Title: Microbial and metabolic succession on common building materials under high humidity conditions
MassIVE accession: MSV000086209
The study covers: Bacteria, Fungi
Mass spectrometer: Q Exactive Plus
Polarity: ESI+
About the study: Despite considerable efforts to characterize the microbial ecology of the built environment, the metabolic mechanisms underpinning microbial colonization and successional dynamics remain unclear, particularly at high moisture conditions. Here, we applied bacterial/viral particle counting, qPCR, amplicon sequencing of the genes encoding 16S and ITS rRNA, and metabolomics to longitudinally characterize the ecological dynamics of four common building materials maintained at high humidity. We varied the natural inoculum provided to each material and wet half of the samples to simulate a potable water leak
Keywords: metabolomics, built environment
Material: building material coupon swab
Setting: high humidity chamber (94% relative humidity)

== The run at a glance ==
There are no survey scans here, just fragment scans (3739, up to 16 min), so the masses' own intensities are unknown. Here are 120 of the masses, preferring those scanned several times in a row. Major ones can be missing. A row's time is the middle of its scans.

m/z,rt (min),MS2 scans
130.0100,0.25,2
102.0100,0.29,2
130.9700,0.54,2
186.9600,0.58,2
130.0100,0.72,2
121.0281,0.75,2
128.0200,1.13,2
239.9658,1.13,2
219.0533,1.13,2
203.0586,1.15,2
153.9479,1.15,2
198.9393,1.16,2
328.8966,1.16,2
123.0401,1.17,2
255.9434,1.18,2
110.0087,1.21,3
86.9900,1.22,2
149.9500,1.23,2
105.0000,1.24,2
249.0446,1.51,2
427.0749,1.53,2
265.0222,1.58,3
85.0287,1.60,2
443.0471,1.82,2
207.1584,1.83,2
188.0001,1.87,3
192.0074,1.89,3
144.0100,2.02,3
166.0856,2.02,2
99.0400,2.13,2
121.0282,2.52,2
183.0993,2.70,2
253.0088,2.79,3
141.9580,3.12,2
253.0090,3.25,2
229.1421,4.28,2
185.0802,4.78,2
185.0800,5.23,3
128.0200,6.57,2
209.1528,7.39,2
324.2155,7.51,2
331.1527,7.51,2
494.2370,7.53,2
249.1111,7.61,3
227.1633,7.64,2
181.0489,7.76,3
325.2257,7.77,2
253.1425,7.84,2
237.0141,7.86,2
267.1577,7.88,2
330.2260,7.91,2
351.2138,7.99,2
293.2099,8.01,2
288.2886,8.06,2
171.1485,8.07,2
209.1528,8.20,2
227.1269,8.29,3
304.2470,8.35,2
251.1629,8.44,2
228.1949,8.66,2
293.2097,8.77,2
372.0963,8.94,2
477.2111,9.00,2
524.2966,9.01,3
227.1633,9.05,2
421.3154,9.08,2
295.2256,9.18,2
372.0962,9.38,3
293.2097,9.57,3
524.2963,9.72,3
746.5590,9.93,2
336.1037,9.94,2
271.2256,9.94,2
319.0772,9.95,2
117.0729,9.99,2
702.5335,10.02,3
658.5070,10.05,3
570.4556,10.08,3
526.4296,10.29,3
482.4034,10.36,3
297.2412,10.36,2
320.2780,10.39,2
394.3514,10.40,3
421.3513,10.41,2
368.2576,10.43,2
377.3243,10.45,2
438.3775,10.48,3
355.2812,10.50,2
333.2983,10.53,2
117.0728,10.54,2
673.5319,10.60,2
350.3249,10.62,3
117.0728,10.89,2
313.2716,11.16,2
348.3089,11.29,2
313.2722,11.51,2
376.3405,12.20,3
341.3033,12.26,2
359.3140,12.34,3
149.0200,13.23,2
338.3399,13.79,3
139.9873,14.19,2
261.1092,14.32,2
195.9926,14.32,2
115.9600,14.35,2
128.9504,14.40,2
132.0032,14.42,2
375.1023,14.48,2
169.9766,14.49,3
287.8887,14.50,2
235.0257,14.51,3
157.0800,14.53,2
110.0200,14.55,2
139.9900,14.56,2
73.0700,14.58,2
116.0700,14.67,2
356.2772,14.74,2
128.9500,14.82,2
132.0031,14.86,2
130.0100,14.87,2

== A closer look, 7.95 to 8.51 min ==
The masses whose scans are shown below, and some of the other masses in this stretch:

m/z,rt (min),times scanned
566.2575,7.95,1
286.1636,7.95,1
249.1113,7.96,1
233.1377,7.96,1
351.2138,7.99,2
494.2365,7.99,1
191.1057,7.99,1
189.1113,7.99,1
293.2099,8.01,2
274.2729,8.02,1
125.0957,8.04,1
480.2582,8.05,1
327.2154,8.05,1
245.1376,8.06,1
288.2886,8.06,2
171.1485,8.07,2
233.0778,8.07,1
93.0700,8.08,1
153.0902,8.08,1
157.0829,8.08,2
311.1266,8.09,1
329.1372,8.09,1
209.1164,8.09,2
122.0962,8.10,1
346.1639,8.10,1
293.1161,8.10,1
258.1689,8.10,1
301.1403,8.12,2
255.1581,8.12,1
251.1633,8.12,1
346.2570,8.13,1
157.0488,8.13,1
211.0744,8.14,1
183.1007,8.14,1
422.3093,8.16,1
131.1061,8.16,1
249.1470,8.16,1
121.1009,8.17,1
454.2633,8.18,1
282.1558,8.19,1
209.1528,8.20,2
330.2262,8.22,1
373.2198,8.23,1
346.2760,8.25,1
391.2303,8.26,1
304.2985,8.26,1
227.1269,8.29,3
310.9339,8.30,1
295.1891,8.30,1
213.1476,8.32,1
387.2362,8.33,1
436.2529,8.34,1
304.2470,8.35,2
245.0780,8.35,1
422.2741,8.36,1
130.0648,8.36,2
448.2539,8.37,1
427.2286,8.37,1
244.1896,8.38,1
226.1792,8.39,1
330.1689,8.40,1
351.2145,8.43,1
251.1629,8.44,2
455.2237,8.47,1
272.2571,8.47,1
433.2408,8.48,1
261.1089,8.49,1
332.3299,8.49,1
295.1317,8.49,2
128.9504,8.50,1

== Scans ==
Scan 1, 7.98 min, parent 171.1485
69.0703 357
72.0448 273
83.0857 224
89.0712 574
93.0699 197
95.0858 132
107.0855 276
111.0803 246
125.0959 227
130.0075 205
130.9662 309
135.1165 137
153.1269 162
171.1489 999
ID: Ion formula probably C9H19N2O+. (p = 0.70).
Annotated peaks: 69.0703 = C5H9+; 72.0448 = C3H6NO+ loss of C6H13N; 83.0857 = C6H11+ loss of C3H8N2O; 89.0712 = C3H9N2O+ loss of C6H10; 93.0699 = C7H9+; 95.0858 = C7H11+ loss of C2H8N2O; 107.0855 = C8H11+; 111.0803 = C7H11O+ loss of C2H8N2; 125.0959 = C8H13O+ loss of CH6N2; 171.1489 = precursor

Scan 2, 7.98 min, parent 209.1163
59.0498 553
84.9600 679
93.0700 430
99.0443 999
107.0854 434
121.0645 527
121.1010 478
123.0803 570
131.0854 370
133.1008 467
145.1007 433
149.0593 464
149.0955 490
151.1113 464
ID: Ion formula C12H17O3+; adduct and structure open. (p = 0.99).
Annotated peaks: 59.0498 = C3H7O+; 93.0700 = C7H9+; 99.0443 = C5H7O2+; 107.0854 = C8H11+; 121.0645 = C8H9O+ loss of C4H8O2; 121.1010 = C9H13+ loss of C3H4O3; 123.0803 = C8H11O+ loss of C4H6O2; 131.0854 = C10H11+ loss of C2H6O3; 133.1008 = C10H13+ loss of C2H4O3; 145.1007 = C11H13+ loss of CH2O2 + H2O; 149.0593 = C9H9O2+ loss of C3H8O; 149.0955 = C10H13O+ loss of C2H4O2; 151.1113 = C10H15O+ loss of C2H2O2

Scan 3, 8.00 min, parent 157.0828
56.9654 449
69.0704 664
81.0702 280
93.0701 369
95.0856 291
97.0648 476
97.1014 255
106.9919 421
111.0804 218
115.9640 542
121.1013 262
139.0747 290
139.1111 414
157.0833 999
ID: Ion formula probably C6H14NaO3+. A better scan would help confirm this. Some main peaks are unassigned, so the spectrum may be mixed.

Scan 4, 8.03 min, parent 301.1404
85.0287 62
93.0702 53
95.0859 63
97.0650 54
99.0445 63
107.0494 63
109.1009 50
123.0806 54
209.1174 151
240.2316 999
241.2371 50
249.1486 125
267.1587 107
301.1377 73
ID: Ion formula probably C16H22NaO4+. A better scan would help confirm this. Some main peaks are unassigned, so the spectrum may be mixed.

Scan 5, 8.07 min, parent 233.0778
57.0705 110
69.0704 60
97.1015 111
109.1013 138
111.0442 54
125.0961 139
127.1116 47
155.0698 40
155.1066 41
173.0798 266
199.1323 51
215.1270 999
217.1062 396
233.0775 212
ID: Ion formula C11H14NaO4+; adduct and structure open. This ion alone may not settle the call. Some main peaks are unassigned, so the spectrum may be mixed.

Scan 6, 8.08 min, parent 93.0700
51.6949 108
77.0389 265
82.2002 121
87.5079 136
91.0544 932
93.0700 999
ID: Ion formula probably C7H9+. Possibly formed in the source.

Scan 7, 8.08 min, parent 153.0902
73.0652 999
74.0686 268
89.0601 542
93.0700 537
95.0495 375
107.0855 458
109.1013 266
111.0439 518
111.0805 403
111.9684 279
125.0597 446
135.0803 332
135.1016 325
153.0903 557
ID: C9H13O2+; most likely C9H12O2 as [M+H]+. No structure assigned. (p = 0.76).
Annotated peaks: 73.0652 = C4H9O+ loss of C5H4O; 93.0700 = C7H9+ loss of C2H4O2; 95.0495 = C6H7O+ loss of C3H6O; 107.0855 = C8H11+ loss of CH2O2; 109.1013 = C8H13+ loss of CO2; 111.0439 = C6H7O2+ loss of C3H6; 111.0805 = C7H11O+ loss of C2H2O; 125.0597 = C7H9O2+ loss of C2H4; 135.0803 = C9H11O+ loss of H2O; 153.0903 = precursor

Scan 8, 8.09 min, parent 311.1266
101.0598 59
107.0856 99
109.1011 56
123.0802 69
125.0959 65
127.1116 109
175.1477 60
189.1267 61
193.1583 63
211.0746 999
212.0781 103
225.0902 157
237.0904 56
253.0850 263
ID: Ion formula probably C19H19O4+. Possibly formed in the source. (p = 0.88).
Annotated peaks: 101.0598 = C5H9O2+; 107.0856 = C8H11+; 109.1011 = C8H13+; 123.0802 = C8H11O+; 125.0959 = C8H13O+; 211.0746 = C14H11O2+; 225.0902 = C15H13O2+ loss of C4H6O2; 237.0904 = C16H13O2+ loss of C3H6O2; 253.0850 = C16H13O3+ loss of C3H6O

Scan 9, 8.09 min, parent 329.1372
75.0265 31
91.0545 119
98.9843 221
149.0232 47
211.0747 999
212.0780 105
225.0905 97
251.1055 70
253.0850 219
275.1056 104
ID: C19H21O5+; most likely C19H20O5 as [M+H]+. No structure assigned. (p = 0.73).
Annotated peaks: 91.0545 = C7H7+; 149.0232 = C8H5O3+; 211.0747 = C14H11O2+; 225.0905 = C15H13O2+; 251.1055 = C17H15O2+ loss of C2H6O3; 253.0850 = C16H13O3+ loss of C3H8O2; 275.1056 = C19H15O2+ loss of 3 H2O

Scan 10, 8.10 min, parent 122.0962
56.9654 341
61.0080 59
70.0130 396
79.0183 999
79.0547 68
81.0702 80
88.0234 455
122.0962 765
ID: Ion formula C8H12N+; adduct and structure open. A better scan would help confirm this. Some main peaks are unassigned, so the spectrum may be mixed.

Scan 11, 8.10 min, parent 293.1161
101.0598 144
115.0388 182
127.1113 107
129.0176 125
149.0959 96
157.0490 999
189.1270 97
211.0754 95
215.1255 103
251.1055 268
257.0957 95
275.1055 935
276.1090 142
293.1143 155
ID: C19H17O3+; most likely C19H16O3 as [M+H]+. No structure assigned. (p = 0.73).
Annotated peaks: 101.0598 = C5H9O2+; 115.0388 = C5H7O3+; 211.0754 = C14H11O2+ loss of C5H6O; 251.1055 = C17H15O2+ loss of C2H2O; 257.0957 = C19H13O+ loss of 2 H2O; 275.1055 = C19H15O2+ loss of H2O; 293.1143 = precursor

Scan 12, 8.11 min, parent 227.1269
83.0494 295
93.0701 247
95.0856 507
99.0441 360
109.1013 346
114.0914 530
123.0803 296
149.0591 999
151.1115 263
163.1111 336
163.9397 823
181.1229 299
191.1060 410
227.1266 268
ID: C12H19O4+; most likely C12H18O4 as [M+H]+. No structure assigned. (p = 0.73).
Annotated peaks: 83.0494 = C5H7O+; 93.0701 = C7H9+; 95.0856 = C7H11+; 99.0441 = C5H7O2+; 109.1013 = C8H13+; 123.0803 = C8H11O+; 149.0591 = C9H9O2+; 151.1115 = C10H15O+ loss of C2H4O3; 163.1111 = C11H15O+ loss of CH2O2 + H2O; 181.1229 = C11H17O2+ loss of CH2O2; 191.1060 = C12H15O2+ loss of 2 H2O; 227.1266 = precursor

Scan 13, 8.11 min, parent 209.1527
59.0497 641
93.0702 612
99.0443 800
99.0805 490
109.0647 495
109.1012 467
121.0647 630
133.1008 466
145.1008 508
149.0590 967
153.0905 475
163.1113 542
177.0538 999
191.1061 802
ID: C13H21O2+; most likely C13H20O2 as [M+H]+. No structure assigned. (p = 0.89).
Annotated peaks: 59.0497 = C3H7O+; 93.0702 = C7H9+; 99.0443 = C5H7O2+; 99.0805 = C6H11O+; 109.0647 = C7H9O+; 109.1012 = C8H13+; 121.0647 = C8H9O+ loss of C5H12O; 133.1008 = C10H13+ loss of C3H8O2; 145.1008 = C11H13+; 153.0905 = C9H13O2+ loss of C4H8; 163.1113 = C11H15O+ loss of C2H6O

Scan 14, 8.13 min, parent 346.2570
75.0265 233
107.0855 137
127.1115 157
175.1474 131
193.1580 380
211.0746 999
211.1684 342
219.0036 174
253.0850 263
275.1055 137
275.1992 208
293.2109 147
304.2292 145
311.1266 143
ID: Fragments with one fitting formula: 107.0855 C8H11+.

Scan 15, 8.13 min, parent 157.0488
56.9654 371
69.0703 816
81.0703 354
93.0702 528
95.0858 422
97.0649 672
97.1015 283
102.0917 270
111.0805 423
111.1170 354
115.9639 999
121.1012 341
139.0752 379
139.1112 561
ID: Ion formula probably C7H9O4+. Some main peaks are unassigned, so the spectrum may be mixed.

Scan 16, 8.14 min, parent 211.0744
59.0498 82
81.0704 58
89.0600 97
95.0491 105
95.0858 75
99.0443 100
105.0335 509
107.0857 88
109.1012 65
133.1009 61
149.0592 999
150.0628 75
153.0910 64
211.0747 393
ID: Ion formula C14H11O2+; adduct and structure open.

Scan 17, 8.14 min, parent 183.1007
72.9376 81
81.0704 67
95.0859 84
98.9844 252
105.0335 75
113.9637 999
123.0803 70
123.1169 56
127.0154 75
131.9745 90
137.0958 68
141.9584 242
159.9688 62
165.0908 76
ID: Ion formula C10H15O3+; adduct and structure open. A better scan would help confirm this. Some main peaks are unassigned, so the spectrum may be mixed.

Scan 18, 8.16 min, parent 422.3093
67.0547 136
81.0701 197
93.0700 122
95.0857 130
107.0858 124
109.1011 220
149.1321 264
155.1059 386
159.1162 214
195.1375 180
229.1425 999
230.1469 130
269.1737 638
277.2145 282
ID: A weak lead: MG 18:1;O3, C21H40O7, [M+NH4]+. (p = 0.55).
Annotated peaks: 67.0547 = C5H7+; 81.0701 = C6H9+; 93.0700 = C7H9+; 95.0857 = C7H11+; 107.0858 = C8H11+; 109.1011 = C8H13+; 149.1321 = C11H17+; 155.1059 = C9H15O2+; 159.1162 = C12H15+; 195.1375 = C12H19O2+; 229.1425 = C12H21O4+; 277.2145 = C18H29O2+

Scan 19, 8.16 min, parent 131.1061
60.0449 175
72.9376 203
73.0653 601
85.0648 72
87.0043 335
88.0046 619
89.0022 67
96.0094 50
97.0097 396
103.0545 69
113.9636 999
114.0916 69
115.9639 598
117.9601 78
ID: C7H15O2+; most likely C7H14O2 as [M+H]+. No structure assigned. Some main peaks are unassigned, so the spectrum may be mixed.

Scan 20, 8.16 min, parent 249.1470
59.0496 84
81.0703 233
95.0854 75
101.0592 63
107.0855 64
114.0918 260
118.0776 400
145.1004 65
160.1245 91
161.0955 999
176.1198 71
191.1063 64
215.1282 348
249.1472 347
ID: C15H21O3+; most likely C15H20O3 as [M+H]+. No structure assigned. (p = 0.70).
Annotated peaks: 59.0496 = C3H7O+; 81.0703 = C6H9+; 95.0854 = C7H11+; 101.0592 = C5H9O2+; 107.0855 = C8H11+; 118.0776 = C9H10+•; 145.1004 = C11H13+; 161.0955 = C11H13O+ loss of C4H8O2; 191.1063 = C12H15O2+ loss of C3H6O; 249.1472 = precursor

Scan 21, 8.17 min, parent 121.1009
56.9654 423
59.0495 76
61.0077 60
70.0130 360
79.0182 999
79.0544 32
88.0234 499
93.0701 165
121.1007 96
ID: Ion formula C9H13+; adduct and structure open. A better scan would help confirm this. Some main peaks are unassigned, so the spectrum may be mixed.

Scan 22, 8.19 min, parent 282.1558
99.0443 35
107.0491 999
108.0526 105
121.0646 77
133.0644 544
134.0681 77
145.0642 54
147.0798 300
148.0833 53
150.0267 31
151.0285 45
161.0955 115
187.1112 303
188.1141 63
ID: Unknown.

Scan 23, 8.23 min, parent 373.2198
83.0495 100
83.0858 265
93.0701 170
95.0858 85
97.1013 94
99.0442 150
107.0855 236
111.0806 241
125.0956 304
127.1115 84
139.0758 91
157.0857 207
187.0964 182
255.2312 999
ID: Ion formula probably C19H33O7+. (p = 0.54).
Annotated peaks: 83.0495 = C5H7O+; 83.0858 = C6H11+; 93.0701 = C7H9+; 95.0858 = C7H11+; 97.1013 = C7H13+; 99.0442 = C5H7O2+; 107.0855 = C8H11+; 111.0806 = C7H11O+; 125.0956 = C8H13O+; 127.1115 = C8H15O+; 139.0758 = C8H11O2+; 157.0857 = C8H13O3+; 187.0964 = C9H15O4+; 255.2312 = C16H31O2+

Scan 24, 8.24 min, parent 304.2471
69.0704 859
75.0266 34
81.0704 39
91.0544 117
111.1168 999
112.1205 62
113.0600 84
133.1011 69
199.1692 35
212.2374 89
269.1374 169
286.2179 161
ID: [M+NH4]+ of C16H30O4, probably 2,2,4-Trimethyl-1,3-pentadienol diisobutyrate, CC(C)C(=O)OCC(C)(C)C(OC(=O)C(C)C)C(C)C. (p = 0.85). Class: Carboxylic acids and derivatives.
Annotated peaks: 69.0704 = C5H9+; 91.0544 = C7H7+; 111.1168 = C8H15+; 113.0600 = C6H9O2+; 133.1011 = C10H13+; 212.2374 = C14H30N+ loss of C2H4O4
Candidates for C16H30O4 [M+NH4]+, with the chance of each: 2,2,4-Trimethyl-1,3-pentadienol diisobutyrate, CC(C)C(=O)OCC(C)(C)C(OC(=O)C(C)C)C(C)C 0.85; something else 0.15

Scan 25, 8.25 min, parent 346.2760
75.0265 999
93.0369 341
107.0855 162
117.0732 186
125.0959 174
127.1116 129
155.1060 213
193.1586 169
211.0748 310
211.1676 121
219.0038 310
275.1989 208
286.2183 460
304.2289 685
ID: Ion formula probably C19H40NO2S+. (p = 0.59).
Annotated peaks: 75.0265 = C3H7S+; 93.0369 = C3H9OS+; 107.0855 = C8H11+; 117.0732 = C6H13S+; 125.0959 = C8H13O+; 127.1116 = C8H15O+; 155.1060 = C9H15O2+; 286.2183 = C16H32NOS+ loss of C3H8O; 304.2289 = C16H34NO2S+ loss of C3H6

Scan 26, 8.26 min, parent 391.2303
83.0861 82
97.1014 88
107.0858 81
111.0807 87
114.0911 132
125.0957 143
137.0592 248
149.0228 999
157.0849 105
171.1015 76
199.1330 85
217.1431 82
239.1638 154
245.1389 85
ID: Fragments with one fitting formula: 111.0807 C7H11O+, 107.0858 C8H11+, 97.1014 C7H13+, 83.0861 C6H11+.

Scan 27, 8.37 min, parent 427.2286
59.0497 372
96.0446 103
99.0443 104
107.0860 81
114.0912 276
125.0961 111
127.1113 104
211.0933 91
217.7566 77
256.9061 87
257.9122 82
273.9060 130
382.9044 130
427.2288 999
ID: Ion formula probably C20H36NaO8+.
Annotated peaks: 59.0497 = C3H7O+; 99.0443 = C5H7O2+; 107.0860 = C8H11+; 125.0961 = C8H13O+; 127.1113 = C8H15O+; 211.0933 = C9H16NaO4+; 427.2288 = precursor

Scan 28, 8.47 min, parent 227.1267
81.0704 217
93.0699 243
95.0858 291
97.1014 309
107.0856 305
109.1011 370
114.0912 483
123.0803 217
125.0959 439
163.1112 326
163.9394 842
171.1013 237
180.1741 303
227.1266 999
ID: Ion formula C12H19O4+; adduct and structure open. Possibly formed in the source. (p = 0.98).
Annotated peaks: 81.0704 = C6H9+; 93.0699 = C7H9+; 95.0858 = C7H11+; 97.1014 = C7H13+; 107.0856 = C8H11+; 109.1011 = C8H13+; 123.0803 = C8H11O+; 125.0959 = C8H13O+; 163.1112 = C11H15O+ loss of CH2O2 + H2O; 171.1013 = C9H15O3+ loss of C3H4O; 227.1266 = precursor

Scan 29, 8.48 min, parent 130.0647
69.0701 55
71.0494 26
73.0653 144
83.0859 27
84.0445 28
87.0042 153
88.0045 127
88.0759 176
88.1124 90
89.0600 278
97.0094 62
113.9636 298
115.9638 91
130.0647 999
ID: Ion formula probably C9H8N+. The call may need more than this one scan.

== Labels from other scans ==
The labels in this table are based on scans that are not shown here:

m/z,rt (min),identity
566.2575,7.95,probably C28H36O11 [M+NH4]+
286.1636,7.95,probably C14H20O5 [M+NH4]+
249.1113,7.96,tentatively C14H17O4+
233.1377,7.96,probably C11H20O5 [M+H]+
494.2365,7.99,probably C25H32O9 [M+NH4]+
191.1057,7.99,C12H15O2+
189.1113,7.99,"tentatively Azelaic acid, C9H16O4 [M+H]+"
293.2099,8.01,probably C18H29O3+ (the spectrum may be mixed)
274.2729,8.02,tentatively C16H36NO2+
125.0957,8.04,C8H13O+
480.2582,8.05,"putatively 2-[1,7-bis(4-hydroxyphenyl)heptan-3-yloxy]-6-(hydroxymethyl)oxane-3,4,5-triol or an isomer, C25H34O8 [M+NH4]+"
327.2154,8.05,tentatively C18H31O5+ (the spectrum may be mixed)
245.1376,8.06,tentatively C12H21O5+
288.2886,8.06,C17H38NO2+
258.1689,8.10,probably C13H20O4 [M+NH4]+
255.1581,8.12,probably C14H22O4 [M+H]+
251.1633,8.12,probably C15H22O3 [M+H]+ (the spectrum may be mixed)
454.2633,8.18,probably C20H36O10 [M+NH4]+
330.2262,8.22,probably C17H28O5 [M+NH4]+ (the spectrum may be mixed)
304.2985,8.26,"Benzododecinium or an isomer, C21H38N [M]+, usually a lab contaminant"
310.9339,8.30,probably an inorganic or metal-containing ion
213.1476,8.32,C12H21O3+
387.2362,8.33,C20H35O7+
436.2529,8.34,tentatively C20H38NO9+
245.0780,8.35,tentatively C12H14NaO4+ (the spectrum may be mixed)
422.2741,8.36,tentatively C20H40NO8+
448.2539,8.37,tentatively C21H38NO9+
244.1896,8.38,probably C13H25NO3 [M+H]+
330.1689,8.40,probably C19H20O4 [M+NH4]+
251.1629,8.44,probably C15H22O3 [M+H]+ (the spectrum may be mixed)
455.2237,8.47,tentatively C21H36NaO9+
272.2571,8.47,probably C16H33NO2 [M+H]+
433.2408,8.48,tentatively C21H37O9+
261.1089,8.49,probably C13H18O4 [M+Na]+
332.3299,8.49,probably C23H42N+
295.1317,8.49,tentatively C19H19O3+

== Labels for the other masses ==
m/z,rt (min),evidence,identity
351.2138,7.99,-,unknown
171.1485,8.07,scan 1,tentatively C9H19N2O+
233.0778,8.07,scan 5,probably C11H14NaO4+ (the spectrum may be mixed)
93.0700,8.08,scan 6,tentatively C7H9+
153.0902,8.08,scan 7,probably C9H12O2 [M+H]+
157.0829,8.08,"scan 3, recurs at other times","tentatively C6H14NaO3+ (the spectrum may be mixed) (perhaps background, or a peak's tail)"
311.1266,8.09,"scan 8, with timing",probably [M+H-H2O]+ of the molecule that gives 329.1372 (C19H20O5)
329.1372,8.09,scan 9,probably C19H20O5 [M+H]+
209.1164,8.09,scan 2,C12H17O3+
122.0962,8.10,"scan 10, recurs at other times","probably C8H12N+ (the spectrum may be mixed) (perhaps background, or a peak's tail)"
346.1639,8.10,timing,probably [M+NH4]+ of the molecule that gives 329.1372 (C19H20O5)
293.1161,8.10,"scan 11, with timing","probably C19H16O3 [M+H]+, though it may just be [M+K]+ of the molecule that gives 255.1581 (C14H22O4)"
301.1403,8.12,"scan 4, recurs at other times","tentatively C16H22NaO4+ (the spectrum may be mixed) (perhaps background, or a peak's tail)"
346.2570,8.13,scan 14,unknown
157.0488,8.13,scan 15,tentatively C7H9O4+ (the spectrum may be mixed)
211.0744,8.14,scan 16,probably C14H11O2+
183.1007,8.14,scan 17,probably C10H15O3+ (the spectrum may be mixed)
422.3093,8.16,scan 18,"tentatively MG 18:1;O3, C21H40O7 [M+NH4]+"
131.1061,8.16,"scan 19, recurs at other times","probably C7H14O2 [M+H]+ (the spectrum may be mixed) (perhaps background, or a peak's tail)"
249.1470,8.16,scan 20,probably C15H20O3 [M+H]+
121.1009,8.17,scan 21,probably C9H13+ (the spectrum may be mixed)
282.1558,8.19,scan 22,unknown
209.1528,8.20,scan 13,probably C13H20O2 [M+H]+
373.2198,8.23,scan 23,tentatively C19H33O7+
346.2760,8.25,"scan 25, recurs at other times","tentatively C19H40NO2S+ (perhaps background, or a peak's tail)"
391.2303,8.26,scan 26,unknown
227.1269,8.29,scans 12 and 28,probably C12H18O4 [M+H]+
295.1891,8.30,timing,probably [M+H-H2O]+ of the molecule that gives 330.2262 (C17H28O5)
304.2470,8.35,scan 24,"likely 2,2,4-Trimethyl-1,3-pentadienol diisobutyrate, C16H30O4 [M+NH4]+, usually a lab contaminant"
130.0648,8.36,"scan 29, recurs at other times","tentatively C9H8N+ (perhaps background, or a peak's tail)"
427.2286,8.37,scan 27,tentatively C20H36NaO8+
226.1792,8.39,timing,probably [M+H-H2O]+ of the molecule that gives 244.1896 (C13H25NO3)
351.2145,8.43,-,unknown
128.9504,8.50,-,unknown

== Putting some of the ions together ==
- At 8.09 min, 3 masses probably come from one molecule, C19H20O5: 329.1372 [M+H]+, 346.1639 [M+NH4]+ and 311.1266 [M+H-H2O]+.
- At 8.22 min, 2 masses probably come from one molecule, C17H28O5: 330.2262 [M+NH4]+ and 295.1891 [M+H-H2O]+.
- At 8.38 min, 2 masses probably come from one molecule, C13H25NO3: 244.1896 [M+H]+ and 226.1792 [M+H-H2O]+.